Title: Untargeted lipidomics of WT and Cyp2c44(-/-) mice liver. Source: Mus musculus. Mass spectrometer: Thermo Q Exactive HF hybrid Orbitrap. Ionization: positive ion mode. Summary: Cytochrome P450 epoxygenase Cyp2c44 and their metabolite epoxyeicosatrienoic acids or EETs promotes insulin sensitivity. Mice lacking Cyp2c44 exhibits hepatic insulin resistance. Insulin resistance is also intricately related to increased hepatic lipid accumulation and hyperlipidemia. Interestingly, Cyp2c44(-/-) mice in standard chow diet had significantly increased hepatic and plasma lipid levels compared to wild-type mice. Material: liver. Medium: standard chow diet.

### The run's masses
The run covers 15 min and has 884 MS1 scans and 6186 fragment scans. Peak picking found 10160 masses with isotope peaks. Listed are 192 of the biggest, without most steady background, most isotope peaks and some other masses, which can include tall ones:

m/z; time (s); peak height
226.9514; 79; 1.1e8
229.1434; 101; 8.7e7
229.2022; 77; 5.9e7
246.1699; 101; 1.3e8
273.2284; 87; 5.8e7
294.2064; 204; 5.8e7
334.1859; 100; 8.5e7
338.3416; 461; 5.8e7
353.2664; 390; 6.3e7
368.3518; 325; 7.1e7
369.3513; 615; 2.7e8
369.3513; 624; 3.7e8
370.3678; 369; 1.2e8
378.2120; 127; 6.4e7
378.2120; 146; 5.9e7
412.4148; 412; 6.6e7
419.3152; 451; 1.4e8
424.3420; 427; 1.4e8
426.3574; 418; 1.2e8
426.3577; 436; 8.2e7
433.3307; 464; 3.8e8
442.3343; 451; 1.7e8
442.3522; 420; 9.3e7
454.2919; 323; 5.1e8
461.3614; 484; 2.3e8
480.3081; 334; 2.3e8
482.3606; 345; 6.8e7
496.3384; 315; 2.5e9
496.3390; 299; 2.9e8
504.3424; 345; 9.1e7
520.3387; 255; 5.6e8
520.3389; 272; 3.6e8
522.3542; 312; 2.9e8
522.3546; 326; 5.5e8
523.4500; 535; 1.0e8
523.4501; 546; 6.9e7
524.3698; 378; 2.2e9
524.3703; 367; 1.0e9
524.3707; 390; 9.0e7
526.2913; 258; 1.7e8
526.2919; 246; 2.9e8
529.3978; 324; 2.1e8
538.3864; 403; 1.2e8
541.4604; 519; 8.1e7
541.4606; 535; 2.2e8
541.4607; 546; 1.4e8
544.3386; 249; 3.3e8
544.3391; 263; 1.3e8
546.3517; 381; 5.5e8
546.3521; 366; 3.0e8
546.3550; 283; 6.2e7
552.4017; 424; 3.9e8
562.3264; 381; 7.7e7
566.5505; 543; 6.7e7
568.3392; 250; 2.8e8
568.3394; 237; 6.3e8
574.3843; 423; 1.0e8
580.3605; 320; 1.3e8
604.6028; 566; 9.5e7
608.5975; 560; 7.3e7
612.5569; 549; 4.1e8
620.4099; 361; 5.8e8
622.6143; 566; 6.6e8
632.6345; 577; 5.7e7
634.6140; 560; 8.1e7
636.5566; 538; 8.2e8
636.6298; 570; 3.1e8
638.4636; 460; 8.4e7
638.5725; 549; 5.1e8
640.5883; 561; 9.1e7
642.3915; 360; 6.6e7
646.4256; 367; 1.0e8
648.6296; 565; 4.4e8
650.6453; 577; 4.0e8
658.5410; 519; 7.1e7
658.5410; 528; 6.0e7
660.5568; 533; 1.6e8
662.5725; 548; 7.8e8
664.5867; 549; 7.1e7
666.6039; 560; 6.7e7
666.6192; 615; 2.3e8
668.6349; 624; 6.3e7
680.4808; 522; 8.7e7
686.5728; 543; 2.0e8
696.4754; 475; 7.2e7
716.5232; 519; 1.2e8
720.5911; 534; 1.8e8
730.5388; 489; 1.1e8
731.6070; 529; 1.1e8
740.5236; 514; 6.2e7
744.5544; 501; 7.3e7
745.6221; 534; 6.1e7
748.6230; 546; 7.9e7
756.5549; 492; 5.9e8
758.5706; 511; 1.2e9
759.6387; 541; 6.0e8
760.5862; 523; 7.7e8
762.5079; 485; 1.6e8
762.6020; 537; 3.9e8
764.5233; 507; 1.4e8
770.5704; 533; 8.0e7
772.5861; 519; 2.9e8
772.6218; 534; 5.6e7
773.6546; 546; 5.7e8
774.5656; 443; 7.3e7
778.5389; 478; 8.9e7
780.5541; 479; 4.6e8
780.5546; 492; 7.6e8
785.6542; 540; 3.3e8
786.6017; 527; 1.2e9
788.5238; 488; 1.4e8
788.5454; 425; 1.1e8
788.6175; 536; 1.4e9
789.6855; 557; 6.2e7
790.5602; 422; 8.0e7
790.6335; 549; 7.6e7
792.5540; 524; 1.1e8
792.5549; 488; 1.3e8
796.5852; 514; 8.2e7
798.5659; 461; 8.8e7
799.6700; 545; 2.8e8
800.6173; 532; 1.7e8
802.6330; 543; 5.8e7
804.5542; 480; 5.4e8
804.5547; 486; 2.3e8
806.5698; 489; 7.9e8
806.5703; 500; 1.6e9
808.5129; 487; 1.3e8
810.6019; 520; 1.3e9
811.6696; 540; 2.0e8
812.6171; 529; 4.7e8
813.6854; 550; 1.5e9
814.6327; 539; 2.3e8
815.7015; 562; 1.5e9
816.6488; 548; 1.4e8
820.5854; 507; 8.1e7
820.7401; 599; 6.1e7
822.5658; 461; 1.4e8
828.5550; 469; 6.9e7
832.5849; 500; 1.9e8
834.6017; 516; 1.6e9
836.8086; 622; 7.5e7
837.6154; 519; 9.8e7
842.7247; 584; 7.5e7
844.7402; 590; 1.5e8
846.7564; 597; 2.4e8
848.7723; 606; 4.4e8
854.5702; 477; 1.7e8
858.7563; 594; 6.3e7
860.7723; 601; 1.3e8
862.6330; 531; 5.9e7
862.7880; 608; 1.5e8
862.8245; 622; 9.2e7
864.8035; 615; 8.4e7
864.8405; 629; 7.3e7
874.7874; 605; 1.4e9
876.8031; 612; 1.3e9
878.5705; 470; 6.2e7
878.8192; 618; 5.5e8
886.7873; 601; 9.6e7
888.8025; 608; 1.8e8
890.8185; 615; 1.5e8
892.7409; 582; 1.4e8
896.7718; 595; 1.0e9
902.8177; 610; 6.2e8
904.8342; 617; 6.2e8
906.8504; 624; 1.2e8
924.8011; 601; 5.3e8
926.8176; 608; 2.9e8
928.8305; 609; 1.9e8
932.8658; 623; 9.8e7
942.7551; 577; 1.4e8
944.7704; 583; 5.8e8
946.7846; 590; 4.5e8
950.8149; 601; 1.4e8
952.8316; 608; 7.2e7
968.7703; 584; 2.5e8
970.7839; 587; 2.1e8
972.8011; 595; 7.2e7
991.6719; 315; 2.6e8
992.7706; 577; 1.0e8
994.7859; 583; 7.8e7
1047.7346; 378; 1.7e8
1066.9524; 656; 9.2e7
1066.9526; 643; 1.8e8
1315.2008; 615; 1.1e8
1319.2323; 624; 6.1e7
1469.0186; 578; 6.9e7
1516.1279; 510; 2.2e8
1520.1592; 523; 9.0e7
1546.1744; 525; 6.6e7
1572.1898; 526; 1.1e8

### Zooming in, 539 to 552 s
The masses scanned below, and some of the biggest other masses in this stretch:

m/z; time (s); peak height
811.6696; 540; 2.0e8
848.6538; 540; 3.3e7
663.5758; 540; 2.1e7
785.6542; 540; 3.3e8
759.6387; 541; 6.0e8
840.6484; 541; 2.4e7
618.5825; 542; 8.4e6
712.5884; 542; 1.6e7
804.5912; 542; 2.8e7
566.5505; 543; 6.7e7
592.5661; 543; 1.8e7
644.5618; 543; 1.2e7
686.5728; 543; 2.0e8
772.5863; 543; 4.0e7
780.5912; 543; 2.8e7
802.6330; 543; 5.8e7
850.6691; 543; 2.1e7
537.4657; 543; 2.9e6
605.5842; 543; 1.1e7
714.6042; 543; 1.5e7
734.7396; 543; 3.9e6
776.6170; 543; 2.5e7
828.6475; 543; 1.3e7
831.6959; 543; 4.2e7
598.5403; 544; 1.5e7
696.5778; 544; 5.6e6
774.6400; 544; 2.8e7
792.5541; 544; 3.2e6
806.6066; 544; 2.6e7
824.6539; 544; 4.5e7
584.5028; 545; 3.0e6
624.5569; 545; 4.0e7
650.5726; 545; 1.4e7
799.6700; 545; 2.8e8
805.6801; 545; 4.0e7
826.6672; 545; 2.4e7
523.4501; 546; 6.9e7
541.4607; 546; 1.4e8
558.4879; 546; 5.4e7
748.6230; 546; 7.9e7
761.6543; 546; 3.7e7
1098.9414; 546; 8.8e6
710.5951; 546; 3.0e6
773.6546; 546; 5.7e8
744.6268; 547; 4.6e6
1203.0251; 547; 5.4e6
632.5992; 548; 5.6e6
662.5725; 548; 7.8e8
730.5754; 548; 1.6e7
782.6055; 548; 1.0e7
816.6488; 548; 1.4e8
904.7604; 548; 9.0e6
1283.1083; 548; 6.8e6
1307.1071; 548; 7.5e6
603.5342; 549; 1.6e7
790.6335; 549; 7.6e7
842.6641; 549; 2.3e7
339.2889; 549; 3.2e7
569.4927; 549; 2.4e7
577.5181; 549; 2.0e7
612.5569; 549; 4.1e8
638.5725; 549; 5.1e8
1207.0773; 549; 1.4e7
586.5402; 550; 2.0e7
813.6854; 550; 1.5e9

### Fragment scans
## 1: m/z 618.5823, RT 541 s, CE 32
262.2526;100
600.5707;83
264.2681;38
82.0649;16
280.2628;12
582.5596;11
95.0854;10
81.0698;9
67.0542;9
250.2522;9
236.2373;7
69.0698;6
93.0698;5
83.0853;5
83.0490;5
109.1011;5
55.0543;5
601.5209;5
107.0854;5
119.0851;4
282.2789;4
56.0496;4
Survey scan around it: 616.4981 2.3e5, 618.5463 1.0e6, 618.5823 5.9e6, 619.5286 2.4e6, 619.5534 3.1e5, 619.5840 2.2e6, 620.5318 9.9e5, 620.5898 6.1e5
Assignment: Level 3: Cer 40:3;O2 | C40H75NO3 | [M+H]+.
Assigned peaks:
  600.5707 C40H74NO2+
  582.5596 C40H72NO+
  282.2789 C18H36NO+
  280.2628 C18H34NO+
  264.2681 C18H34N+
  262.2526 C18H32N+
  250.2522 C17H32N+
  236.2373 C16H30N+
  119.0851 C9H11+
  109.1011 C8H13+
  107.0854 C8H11+
  95.0854 C7H11+
  93.0698 C7H9+
  83.0853 C6H11+
  83.0490 C5H7O+
  82.0649 C5H8N+
  81.0698 C6H9+
  69.0698 C5H9+
  67.0542 C5H7+
  56.0496 C3H6N+
  55.0543 C4H7+

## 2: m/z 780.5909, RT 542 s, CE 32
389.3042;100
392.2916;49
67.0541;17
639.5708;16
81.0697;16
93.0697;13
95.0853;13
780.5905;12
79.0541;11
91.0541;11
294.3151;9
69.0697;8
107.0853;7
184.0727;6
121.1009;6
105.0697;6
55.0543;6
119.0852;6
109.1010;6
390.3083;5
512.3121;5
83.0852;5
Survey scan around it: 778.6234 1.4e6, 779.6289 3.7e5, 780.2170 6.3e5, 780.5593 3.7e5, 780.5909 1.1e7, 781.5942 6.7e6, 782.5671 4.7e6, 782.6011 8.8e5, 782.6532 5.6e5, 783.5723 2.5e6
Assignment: Ion formula C45H83NO7P+; adduct and structure open. Estimated probability 0.98. Likely class: Glycerophospholipids. This scan alone may not settle the call.
Assigned peaks:
  780.5905 precursor
  639.5708 C43H75O3+
  512.3121 C27H47NO6P+
  389.3042 C25H41O3+
  294.3151 C20H40N+
  184.0727 C5H15NO4P+
  119.0852 C9H11+
  109.1010 C8H13+
  107.0853 C8H11+
  105.0697 C8H9+
  95.0853 C7H11+
  93.0697 C7H9+
  91.0541 C7H7+
  83.0852 C6H11+
  81.0697 C6H9+
  79.0541 C6H7+
  69.0697 C5H9+
  67.0541 C5H7+
  55.0543 C4H7+

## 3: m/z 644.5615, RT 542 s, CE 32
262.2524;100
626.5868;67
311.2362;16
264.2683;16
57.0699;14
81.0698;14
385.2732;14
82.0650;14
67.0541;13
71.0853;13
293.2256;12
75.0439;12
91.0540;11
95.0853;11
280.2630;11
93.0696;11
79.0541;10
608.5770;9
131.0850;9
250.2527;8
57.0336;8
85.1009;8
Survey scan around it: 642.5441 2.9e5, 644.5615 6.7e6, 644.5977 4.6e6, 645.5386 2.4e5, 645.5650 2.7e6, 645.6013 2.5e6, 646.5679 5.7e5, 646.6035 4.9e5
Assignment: Best ion formula, uncertain: C41H74NO4+. Estimated probability 0.72.
Assigned peaks:
  311.2362 C22H31O+
  293.2256 C22H29+
  280.2630 C18H34NO+
  264.2683 C18H34N+
  262.2524 C18H32N+
  250.2527 C17H32N+
  131.0850 C10H11+
  95.0853 C7H11+
  93.0696 C7H9+
  91.0540 C7H7+
  85.1009 C6H13+
  81.0698 C6H9+
  79.0541 C6H7+
  75.0439 C3H7O2+
  71.0853 C5H11+
  67.0541 C5H7+
  57.0699 C4H9+
  57.0336 C3H5O+

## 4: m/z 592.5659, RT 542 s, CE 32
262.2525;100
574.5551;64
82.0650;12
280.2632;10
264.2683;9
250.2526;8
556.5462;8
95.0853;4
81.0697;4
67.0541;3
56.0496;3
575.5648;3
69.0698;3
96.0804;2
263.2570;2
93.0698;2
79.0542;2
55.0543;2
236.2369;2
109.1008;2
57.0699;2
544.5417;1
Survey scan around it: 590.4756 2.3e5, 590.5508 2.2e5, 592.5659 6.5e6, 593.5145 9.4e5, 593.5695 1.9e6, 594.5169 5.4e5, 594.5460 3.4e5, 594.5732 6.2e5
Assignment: Tentatively the lipid Cer 38:2;O2 (C38H73NO3, [M+H]+). Estimated probability 0.62.
Assigned peaks:
  574.5551 C38H72NO2+
  556.5462 C38H70NO+
  280.2632 C18H34NO+
  264.2683 C18H34N+
  262.2525 C18H32N+
  250.2526 C17H32N+
  82.0650 C5H8N+

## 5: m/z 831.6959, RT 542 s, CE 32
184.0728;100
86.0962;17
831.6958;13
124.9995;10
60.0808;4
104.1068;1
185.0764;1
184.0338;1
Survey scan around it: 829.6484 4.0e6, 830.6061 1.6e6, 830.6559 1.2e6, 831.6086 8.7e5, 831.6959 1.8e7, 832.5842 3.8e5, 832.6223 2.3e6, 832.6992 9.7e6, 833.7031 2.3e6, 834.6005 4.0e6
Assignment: Best ion formula, uncertain: C47H96N2O7P+. Another ion of the same compound would help confirm this. Estimated probability 0.72.
Assigned peaks:
  831.6958 precursor
  184.0728 C5H15NO4P+
  124.9995 C2H6O4P+
  86.0962 C5H12N+

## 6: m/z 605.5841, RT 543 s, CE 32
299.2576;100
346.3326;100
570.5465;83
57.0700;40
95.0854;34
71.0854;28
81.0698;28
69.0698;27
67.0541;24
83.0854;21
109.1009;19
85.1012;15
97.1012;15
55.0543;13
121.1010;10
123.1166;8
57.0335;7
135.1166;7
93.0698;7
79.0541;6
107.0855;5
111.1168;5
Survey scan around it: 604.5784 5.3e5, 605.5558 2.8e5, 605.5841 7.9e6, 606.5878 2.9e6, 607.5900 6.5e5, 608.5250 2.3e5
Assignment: Losses from the precursor: H2O + NH3 to 570.5465. Low-mass fragments fit 135.1166 C10H15+, 109.1009 C8H13+, 107.0855 C8H11+, 97.1012 C7H13+, 95.0854 C7H11+, 93.0698 C7H9+, 85.1012 C6H13+, 83.0854 C6H11+, 81.0698 C6H9+, 79.0541 C6H7+, 71.0854 C5H11+, 69.0698 C5H9+, 67.0541 C5H7+, 57.0700 C4H9+, 57.0335 C3H5O+, 55.0543 C4H7+. No confident formula. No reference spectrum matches.

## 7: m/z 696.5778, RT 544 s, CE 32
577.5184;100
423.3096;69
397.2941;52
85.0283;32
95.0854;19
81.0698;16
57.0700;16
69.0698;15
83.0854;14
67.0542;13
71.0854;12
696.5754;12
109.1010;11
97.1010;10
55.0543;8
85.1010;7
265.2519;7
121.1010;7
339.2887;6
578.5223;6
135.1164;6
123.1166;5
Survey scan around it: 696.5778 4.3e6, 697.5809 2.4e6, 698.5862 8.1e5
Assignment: Best ion formula, uncertain: C41H78NO7+.
Assigned peaks:
  696.5754 precursor
  577.5184 C37H69O4+
  423.3096 C25H43O5+
  397.2941 C23H41O5+
  339.2887 C21H39O3+
  265.2519 C18H33O+
  135.1164 C10H15+
  109.1010 C8H13+
  97.1010 C7H13+
  95.0854 C7H11+
  85.1010 C6H13+
  85.0283 C4H5O2+
  83.0854 C6H11+
  81.0698 C6H9+
  71.0854 C5H11+
  69.0698 C5H9+
  67.0542 C5H7+
  57.0700 C4H9+
  55.0543 C4H7+

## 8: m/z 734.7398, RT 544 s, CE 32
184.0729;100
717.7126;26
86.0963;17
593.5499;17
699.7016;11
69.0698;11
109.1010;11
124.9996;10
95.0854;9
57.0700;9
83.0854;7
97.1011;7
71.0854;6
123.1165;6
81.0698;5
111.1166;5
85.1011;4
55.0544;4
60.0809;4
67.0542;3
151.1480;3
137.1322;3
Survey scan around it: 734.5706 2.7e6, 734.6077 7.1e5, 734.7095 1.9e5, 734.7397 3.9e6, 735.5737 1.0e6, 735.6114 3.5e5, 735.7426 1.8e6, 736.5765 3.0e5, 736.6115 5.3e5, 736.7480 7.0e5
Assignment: Losses from the precursor: NH3 to 717.7126, H2O + NH3 to 699.7016. Low-mass fragments fit 111.1166 C8H15+, 109.1010 C8H13+, 97.1011 C7H13+, 95.0854 C7H11+, 86.0963 C5H12N+, 83.0854 C6H11+, 81.0698 C6H9+, 71.0854 C5H11+, 69.0698 C5H9+, 57.0700 C4H9+. No confident formula. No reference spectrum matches.

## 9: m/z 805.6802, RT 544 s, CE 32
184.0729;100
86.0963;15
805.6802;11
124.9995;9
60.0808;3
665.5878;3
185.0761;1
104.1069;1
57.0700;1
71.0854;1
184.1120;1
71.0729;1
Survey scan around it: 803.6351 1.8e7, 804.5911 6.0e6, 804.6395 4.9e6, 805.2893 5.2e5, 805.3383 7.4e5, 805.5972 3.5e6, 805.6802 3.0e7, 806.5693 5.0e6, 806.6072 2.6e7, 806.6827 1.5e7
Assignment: Best ion formula, uncertain: C45H94N2O7P+. Estimated probability 0.74.
Assigned peaks:
  805.6802 precursor
  184.0729 C5H15NO4P+
  124.9995 C2H6O4P+
  86.0963 C5H12N+

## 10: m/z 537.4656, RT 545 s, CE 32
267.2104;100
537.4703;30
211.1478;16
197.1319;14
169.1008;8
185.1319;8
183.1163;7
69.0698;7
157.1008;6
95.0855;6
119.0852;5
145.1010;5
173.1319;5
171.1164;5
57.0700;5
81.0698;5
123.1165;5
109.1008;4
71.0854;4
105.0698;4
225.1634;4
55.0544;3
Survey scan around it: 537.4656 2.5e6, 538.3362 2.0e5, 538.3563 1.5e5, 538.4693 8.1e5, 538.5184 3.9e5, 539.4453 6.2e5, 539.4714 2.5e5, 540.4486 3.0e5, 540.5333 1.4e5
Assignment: Formula candidates: C37H61O2+ 0.83; C32H61N2O4+ 0.13. Assuming C37H61O2+: assigned product ions: 267.2104 C20H27+, 211.1478 C16H19+, 197.1319 C15H17+, 185.1319 C14H17+, 183.1163 C14H15+, 173.1319 C13H17+, 171.1164 C13H15+, 169.1008 C13H13+, 157.1008 C12H13+, 145.1010 C11H13+, 119.0852 C9H11+, 109.1008 C8H13+, 95.0855 C7H11+, 81.0698 C6H9+, 69.0698 C5H9+, 57.0700 C4H9+. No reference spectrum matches.

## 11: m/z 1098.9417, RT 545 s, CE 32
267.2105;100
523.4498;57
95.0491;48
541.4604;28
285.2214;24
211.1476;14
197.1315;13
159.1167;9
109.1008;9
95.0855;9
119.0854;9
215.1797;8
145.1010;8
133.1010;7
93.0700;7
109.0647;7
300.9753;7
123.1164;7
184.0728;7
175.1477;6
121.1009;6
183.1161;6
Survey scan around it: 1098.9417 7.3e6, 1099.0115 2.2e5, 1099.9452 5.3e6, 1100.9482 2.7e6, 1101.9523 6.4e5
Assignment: Low-mass fragments fit 159.1167 C12H15+, 145.1010 C11H13+, 133.1010 C10H13+, 119.0854 C9H11+, 109.1008 C8H13+, 95.0855 C7H11+, 93.0700 C7H9+. No confident formula. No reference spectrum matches.

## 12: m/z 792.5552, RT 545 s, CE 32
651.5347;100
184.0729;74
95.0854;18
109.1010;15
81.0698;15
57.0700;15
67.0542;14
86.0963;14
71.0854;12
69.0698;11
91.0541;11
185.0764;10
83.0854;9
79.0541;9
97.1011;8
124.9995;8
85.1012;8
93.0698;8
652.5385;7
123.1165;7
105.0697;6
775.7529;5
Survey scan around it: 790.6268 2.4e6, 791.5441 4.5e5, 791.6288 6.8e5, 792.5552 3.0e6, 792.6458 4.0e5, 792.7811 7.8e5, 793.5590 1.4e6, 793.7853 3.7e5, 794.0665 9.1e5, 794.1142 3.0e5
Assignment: Best ion formula, uncertain: C45H79NO8P+. Estimated probability 0.85. Likely class: Glycerophospholipids.
Assigned peaks:
  651.5347 C43H71O4+
  184.0729 C5H15NO4P+
  124.9995 C2H6O4P+
  109.1010 C8H13+
  105.0697 C8H9+
  97.1011 C7H13+
  95.0854 C7H11+
  93.0698 C7H9+
  91.0541 C7H7+
  86.0963 C5H12N+
  85.1012 C6H13+
  83.0854 C6H11+
  81.0698 C6H9+
  79.0541 C6H7+
  71.0854 C5H11+
  69.0698 C5H9+
  67.0542 C5H7+
  57.0700 C4H9+

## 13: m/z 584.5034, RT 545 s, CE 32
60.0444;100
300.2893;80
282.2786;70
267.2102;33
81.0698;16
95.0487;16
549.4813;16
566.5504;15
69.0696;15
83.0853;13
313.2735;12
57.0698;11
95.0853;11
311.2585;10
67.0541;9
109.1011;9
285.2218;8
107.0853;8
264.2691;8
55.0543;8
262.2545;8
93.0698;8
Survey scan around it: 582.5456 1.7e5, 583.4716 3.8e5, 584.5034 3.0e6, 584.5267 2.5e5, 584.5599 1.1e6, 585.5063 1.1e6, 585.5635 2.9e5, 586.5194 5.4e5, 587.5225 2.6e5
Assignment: Tentatively the lipid Cer 38:5;O3 (C38H67NO4, [M+H-H2O]+). Estimated probability 0.54.
Assigned peaks:
  313.2735 C19H37O3+
  311.2585 C19H35O3+
  300.2893 C18H38NO2+
  285.2218 C20H29O+
  282.2786 C18H36NO+
  267.2102 C20H27+
  264.2691 C18H34N+
  109.1011 C8H13+
  107.0853 C8H11+
  95.0853 C7H11+
  95.0487 C6H7O+
  93.0698 C7H9+
  83.0853 C6H11+
  81.0698 C6H9+
  69.0696 C5H9+
  67.0541 C5H7+
  60.0444 C2H6NO+
  57.0698 C4H9+
  55.0543 C4H7+

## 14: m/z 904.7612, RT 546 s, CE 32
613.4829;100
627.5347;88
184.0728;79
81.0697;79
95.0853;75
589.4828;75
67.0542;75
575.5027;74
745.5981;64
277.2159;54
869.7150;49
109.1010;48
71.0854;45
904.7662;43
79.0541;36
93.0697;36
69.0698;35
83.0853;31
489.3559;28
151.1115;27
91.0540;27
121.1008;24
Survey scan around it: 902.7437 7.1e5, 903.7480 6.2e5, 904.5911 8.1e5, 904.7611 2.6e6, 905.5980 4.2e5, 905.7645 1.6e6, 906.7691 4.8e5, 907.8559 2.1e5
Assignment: Low-mass fragments fit 109.1010 C8H13+, 95.0853 C7H11+, 93.0697 C7H9+, 91.0540 C7H7+, 83.0853 C6H11+, 81.0697 C6H9+, 79.0541 C6H7+, 71.0854 C5H11+, 69.0698 C5H9+, 67.0542 C5H7+. Often a marker: 91.0540 (benzyl or tropylium); isomers are possible. No confident formula. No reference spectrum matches.

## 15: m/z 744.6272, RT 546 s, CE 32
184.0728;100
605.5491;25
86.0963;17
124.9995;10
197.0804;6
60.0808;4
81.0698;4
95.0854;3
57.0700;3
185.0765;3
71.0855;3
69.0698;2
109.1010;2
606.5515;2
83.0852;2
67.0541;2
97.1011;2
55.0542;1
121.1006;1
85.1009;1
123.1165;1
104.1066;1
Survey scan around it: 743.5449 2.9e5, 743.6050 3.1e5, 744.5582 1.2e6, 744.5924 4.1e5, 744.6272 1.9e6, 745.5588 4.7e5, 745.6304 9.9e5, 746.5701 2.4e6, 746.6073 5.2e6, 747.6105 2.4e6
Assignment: Best ion formula, uncertain: C43H87NO6P+. Estimated probability 0.81.
Possible structures for C43H87NO6P [M]+ (probability):
  CCCCCCCCCCCCCCCCCC(=O)C(COP(=O)(O)OCC[N+](C)(C)C)C(=O)CCCCCCCCCCCCCCCCC 0.12
  other 0.88
Assigned peaks:
  184.0728 C5H15NO4P+
  124.9995 C2H6O4P+
  86.0963 C5H12N+

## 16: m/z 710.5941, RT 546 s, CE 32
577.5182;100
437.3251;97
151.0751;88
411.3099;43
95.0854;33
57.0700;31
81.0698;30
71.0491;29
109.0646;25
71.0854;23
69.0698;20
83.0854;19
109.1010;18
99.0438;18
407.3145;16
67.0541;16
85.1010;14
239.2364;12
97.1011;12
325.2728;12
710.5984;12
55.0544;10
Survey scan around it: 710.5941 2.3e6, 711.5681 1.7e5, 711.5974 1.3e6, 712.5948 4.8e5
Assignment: C42H80NO7+; most likely C42H76O7 as [M+NH4]+. No structure assigned. Estimated probability 0.96. Likely class: Glycerolipids.
Assigned peaks:
  710.5984 precursor
  577.5182 C37H69O4+
  437.3251 C26H45O5+
  411.3099 C24H43O5+
  407.3145 C25H43O4+
  325.2728 C20H37O3+
  239.2364 C16H31O+
  151.0751 C9H11O2+
  109.1010 C8H13+
  109.0646 C7H9O+
  99.0438 C5H7O2+
  97.1011 C7H13+
  95.0854 C7H11+
  85.1010 C6H13+
  83.0854 C6H11+
  81.0698 C6H9+
  71.0854 C5H11+
  71.0491 C4H7O+
  69.0698 C5H9+
  67.0541 C5H7+
  57.0700 C4H9+
  55.0544 C4H7+

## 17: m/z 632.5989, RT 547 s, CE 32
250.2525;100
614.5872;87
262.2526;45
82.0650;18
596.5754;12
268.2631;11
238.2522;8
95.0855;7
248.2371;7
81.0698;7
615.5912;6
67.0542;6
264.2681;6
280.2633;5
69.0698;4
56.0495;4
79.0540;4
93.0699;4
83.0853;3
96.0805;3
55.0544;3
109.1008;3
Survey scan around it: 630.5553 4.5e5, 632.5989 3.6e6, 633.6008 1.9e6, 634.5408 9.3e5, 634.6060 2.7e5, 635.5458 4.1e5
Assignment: Tentatively the lipid Cer 41:3;O2 (C41H77NO3, [M+H]+). Estimated probability 0.57.
Assigned peaks:
  614.5872 C41H76NO2+
  596.5754 C41H74NO+
  280.2633 C18H34NO+
  268.2631 C17H34NO+
  264.2681 C18H34N+
  262.2526 C18H32N+
  250.2525 C17H32N+
  248.2371 C17H30N+
  238.2522 C16H32N+
  95.0855 C7H11+
  82.0650 C5H8N+
  81.0698 C6H9+
  69.0698 C5H9+
  67.0542 C5H7+
  56.0495 C3H6N+

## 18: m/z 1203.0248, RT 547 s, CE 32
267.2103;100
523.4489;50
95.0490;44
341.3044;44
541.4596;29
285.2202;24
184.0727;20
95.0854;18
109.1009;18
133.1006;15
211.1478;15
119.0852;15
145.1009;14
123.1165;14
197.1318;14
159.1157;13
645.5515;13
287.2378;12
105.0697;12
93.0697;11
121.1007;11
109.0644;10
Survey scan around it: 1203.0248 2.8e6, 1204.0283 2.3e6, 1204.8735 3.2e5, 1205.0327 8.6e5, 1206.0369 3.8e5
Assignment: Low-mass fragments fit 145.1009 C11H13+, 133.1006 C10H13+, 119.0852 C9H11+, 109.1009 C8H13+, 105.0697 C8H9+, 95.0854 C7H11+, 93.0697 C7H9+. No confident formula. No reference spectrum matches.

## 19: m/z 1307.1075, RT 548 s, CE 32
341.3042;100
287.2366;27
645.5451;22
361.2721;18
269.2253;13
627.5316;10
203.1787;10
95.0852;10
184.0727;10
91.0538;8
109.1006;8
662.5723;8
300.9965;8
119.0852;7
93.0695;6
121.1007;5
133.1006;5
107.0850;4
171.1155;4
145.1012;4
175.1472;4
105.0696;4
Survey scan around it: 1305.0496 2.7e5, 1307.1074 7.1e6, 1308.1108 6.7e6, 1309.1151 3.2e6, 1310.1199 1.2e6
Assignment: Best ion formula, uncertain: C82H148NO10+.
Assigned peaks:
  361.2721 C23H37O3+
  341.3042 C21H41O3+
  287.2366 C20H31O+
  269.2253 C20H29+
  203.1787 C15H23+
  171.1155 C13H15+
  133.1006 C10H13+
  119.0852 C9H11+
  109.1006 C8H13+
  107.0850 C8H11+
  95.0852 C7H11+
  93.0695 C7H9+
  91.0538 C7H7+

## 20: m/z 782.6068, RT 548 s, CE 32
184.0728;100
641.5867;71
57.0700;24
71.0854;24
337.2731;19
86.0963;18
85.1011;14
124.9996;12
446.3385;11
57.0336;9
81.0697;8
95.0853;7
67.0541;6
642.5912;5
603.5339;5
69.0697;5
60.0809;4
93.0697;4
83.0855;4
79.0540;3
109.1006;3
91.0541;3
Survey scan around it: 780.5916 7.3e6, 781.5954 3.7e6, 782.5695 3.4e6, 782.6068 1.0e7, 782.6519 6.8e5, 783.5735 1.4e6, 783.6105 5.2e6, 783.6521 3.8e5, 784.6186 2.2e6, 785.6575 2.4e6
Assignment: Best ion formula, uncertain: C45H85NO7P+. Another ion of the same compound would help confirm this. Estimated probability 0.88.
Assigned peaks:
  641.5867 C43H77O3+
  603.5339 C39H71O4+
  446.3385 C24H49NO4P+
  337.2731 C21H37O3+
  184.0728 C5H15NO4P+
  124.9996 C2H6O4P+
  95.0853 C7H11+
  86.0963 C5H12N+
  85.1011 C6H13+
  81.0697 C6H9+
  71.0854 C5H11+
  69.0697 C5H9+
  67.0541 C5H7+
  60.0809 C3H10N+
  57.0700 C4H9+
  57.0336 C3H5O+

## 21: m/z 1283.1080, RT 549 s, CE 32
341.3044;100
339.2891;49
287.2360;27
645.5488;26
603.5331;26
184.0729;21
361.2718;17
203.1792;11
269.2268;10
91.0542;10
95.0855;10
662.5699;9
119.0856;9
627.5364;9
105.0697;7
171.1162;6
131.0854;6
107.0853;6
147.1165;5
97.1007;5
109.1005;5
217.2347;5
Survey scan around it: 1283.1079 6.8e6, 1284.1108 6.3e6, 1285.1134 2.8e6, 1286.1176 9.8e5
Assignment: Best ion formula, uncertain: C80H148NO10+.
Assigned peaks:
  361.2718 C23H37O3+
  341.3044 C21H41O3+
  339.2891 C21H39O3+
  287.2360 C20H31O+
  269.2268 C20H29+
  203.1792 C15H23+
  171.1162 C13H15+
  147.1165 C11H15+
  131.0854 C10H11+
  119.0856 C9H11+
  109.1005 C8H13+
  107.0853 C8H11+
  105.0697 C8H9+
  97.1007 C7H13+
  95.0855 C7H11+
  91.0542 C7H7+

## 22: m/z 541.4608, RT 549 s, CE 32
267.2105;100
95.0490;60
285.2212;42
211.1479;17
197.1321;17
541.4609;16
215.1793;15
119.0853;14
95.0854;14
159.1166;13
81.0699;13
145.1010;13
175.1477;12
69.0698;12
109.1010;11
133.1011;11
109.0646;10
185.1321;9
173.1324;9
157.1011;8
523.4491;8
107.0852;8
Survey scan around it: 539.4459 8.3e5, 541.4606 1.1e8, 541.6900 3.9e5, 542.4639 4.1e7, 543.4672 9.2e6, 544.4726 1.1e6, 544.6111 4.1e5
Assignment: Ion formula C36H61O3+; adduct and structure open. Estimated probability 0.91.
Possible structures for C36H60O3 [M+H]+ (probability):
  CCCCCCCCCCCCCCCC(=O)OCC=C(C)C=CC=C(C)C=CC12OC1(C)CCCC2(C)C 0.16
  other 0.84
Assigned peaks:
  541.4609 precursor
  523.4491 C36H59O2+
  285.2212 C20H29O+
  267.2105 C20H27+
  215.1793 C16H23+
  211.1479 C16H19+
  197.1321 C15H17+
  185.1321 C14H17+
  175.1477 C13H19+
  173.1324 C13H17+
  159.1166 C12H15+
  157.1011 C12H13+
  145.1010 C11H13+
  133.1011 C10H13+
  119.0853 C9H11+
  109.1010 C8H13+
  109.0646 C7H9O+
  107.0852 C8H11+
  95.0854 C7H11+
  95.0490 C6H7O+
  81.0699 C6H9+
  69.0698 C5H9+

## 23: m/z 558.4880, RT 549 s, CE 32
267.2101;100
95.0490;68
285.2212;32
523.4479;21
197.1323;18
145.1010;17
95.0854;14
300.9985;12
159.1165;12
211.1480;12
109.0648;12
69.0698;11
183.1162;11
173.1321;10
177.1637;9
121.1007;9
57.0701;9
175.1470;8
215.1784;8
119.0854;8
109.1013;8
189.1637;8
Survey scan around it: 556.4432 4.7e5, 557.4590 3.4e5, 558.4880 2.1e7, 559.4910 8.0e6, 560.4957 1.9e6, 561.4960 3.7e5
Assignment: Elutes with scan 22, and together they fit one molecule, C36H60O3, as [M+H]+ there and [M+NH4]+ here. The ion is then C36H64NO3+.
Assigned peaks:
  523.4479 C36H59O2+
  285.2212 C20H29O+
  267.2101 C20H27+
  215.1784 C16H23+
  211.1480 C16H19+
  197.1323 C15H17+
  189.1637 C14H21+
  183.1162 C14H15+
  177.1637 C13H21+
  175.1470 C13H19+
  173.1321 C13H17+
  159.1165 C12H15+
  145.1010 C11H13+
  119.0854 C9H11+
  109.1013 C8H13+
  109.0648 C7H9O+
  95.0854 C7H11+
  95.0490 C6H7O+
  69.0698 C5H9+
  57.0701 C4H9+

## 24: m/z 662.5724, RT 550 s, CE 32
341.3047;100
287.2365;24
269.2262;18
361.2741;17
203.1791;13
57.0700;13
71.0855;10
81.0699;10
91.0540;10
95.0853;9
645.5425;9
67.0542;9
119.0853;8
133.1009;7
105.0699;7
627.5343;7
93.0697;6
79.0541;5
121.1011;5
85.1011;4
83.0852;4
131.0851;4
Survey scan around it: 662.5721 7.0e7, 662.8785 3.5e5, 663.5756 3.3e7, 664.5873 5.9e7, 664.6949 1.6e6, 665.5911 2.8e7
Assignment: The fragments point to diacylglycerol: DG 18:0_20:4, C41H72O5, [M+NH4]+. Double-bond positions are not determined.
Assigned peaks:
  645.5425 C41H73O5+
  627.5343 C41H71O4+
  361.2741 C23H37O3+
  341.3047 C21H41O3+
  287.2365 C20H31O+
  269.2262 C20H29+
  203.1791 C15H23+
  133.1009 C10H13+
  131.0851 C10H11+
  119.0853 C9H11+
  105.0699 C8H9+
  95.0853 C7H11+
  93.0697 C7H9+
  91.0540 C7H7+
  85.1011 C6H13+
  83.0852 C6H11+
  81.0699 C6H9+
  79.0541 C6H7+
  71.0855 C5H11+
  67.0542 C5H7+
  57.0700 C4H9+

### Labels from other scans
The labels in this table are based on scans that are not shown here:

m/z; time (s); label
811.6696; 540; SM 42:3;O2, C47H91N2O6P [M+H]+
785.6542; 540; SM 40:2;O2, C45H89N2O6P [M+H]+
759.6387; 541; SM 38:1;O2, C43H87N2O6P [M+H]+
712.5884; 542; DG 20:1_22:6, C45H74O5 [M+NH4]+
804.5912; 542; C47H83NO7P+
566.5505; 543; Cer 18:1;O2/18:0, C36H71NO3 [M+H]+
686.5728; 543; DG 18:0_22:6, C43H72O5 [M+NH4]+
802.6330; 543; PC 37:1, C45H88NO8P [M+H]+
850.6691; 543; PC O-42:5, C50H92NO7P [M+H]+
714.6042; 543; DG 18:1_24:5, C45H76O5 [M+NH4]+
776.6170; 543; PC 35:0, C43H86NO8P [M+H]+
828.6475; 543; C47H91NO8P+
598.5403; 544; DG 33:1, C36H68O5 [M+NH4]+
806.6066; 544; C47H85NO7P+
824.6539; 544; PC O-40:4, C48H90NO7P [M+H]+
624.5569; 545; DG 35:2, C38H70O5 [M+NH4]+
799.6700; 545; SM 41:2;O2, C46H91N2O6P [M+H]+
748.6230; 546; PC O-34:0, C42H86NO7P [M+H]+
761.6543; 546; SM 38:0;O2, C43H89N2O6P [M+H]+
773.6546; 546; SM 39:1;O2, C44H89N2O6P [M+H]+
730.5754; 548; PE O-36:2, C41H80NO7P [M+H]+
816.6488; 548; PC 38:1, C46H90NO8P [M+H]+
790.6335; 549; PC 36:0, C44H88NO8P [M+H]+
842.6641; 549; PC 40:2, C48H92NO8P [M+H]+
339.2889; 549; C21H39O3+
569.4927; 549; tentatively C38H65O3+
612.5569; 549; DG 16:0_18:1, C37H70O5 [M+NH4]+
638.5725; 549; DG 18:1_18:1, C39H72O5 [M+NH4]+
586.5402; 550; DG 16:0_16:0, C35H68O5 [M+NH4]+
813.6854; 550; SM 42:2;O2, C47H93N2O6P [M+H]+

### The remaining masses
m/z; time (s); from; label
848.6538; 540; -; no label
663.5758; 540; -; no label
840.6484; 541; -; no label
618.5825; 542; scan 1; Cer 40:3;O2, C40H75NO3 [M+H]+
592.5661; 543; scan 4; tentatively Cer 38:2;O2, C38H73NO3 [M+H]+
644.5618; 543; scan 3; tentatively C41H74NO4+
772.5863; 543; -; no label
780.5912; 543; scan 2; probably C45H83NO7P+
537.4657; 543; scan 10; no label
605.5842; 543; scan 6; no label
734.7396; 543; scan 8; no label
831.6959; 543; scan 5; tentatively C47H96N2O7P+
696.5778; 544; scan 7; tentatively C41H78NO7+
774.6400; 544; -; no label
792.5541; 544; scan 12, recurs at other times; tentatively C45H79NO8P+ (perhaps background, or a peak's tail)
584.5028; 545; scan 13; tentatively Cer 38:5;O3, C38H67NO4 [M+H-H2O]+
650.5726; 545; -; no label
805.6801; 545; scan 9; tentatively C45H94N2O7P+
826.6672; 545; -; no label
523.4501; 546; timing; probably [M+H-H2O]+ of the molecule that gives 558.4879 (C36H60O3)
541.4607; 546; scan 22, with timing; probably [M+H]+ of the molecule that gives 558.4879 (C36H60O3)
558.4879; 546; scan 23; probably C36H60O3 [M+NH4]+
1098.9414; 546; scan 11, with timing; probably [2M+NH4]+ of the molecule that gives 558.4879 (C36H60O3)
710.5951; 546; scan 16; probably C42H76O7 [M+NH4]+
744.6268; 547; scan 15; tentatively C43H87NO6P+
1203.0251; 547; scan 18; no label
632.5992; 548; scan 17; tentatively Cer 41:3;O2, C41H77NO3 [M+H]+
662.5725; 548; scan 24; DG 18:0_20:4, C41H72O5 [M+NH4]+
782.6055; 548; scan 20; tentatively C45H85NO7P+
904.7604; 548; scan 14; no label
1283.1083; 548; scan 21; tentatively C80H148NO10+
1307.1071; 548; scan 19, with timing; probably [2M+NH4]+ of the molecule that gives 662.5725 (DG 18:0_20:4)
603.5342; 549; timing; probably [M+H-H2O]+ of the molecule that gives 638.5725 (DG 18:1_18:1)
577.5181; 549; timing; probably [M+H-H2O]+ of the molecule that gives 612.5569 (DG 16:0_18:1)
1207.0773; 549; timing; probably [2M+NH4]+ of the molecule that gives 612.5569 (DG 16:0_18:1)

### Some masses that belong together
- At 546 s, 4 masses probably come from one molecule, C36H60O3: 558.4879 [M+NH4]+, 541.4607 [M+H]+, 523.4501 [M+H-H2O]+ and 1098.9414 [2M+NH4]+.
- At 548 s, 2 masses probably come from one molecule, DG 18:0_20:4 (C41H72O5): 662.5725 [M+NH4]+ and 1307.1071 [2M+NH4]+.
- At 549 s, 2 masses probably come from one molecule, DG 18:1_18:1 (C39H72O5): 638.5725 [M+NH4]+ and 603.5342 [M+H-H2O]+.
- At 549 s, 3 masses probably come from one molecule, DG 16:0_18:1 (C37H70O5): 612.5569 [M+NH4]+, 577.5181 [M+H-H2O]+ and 1207.0773 [2M+NH4]+.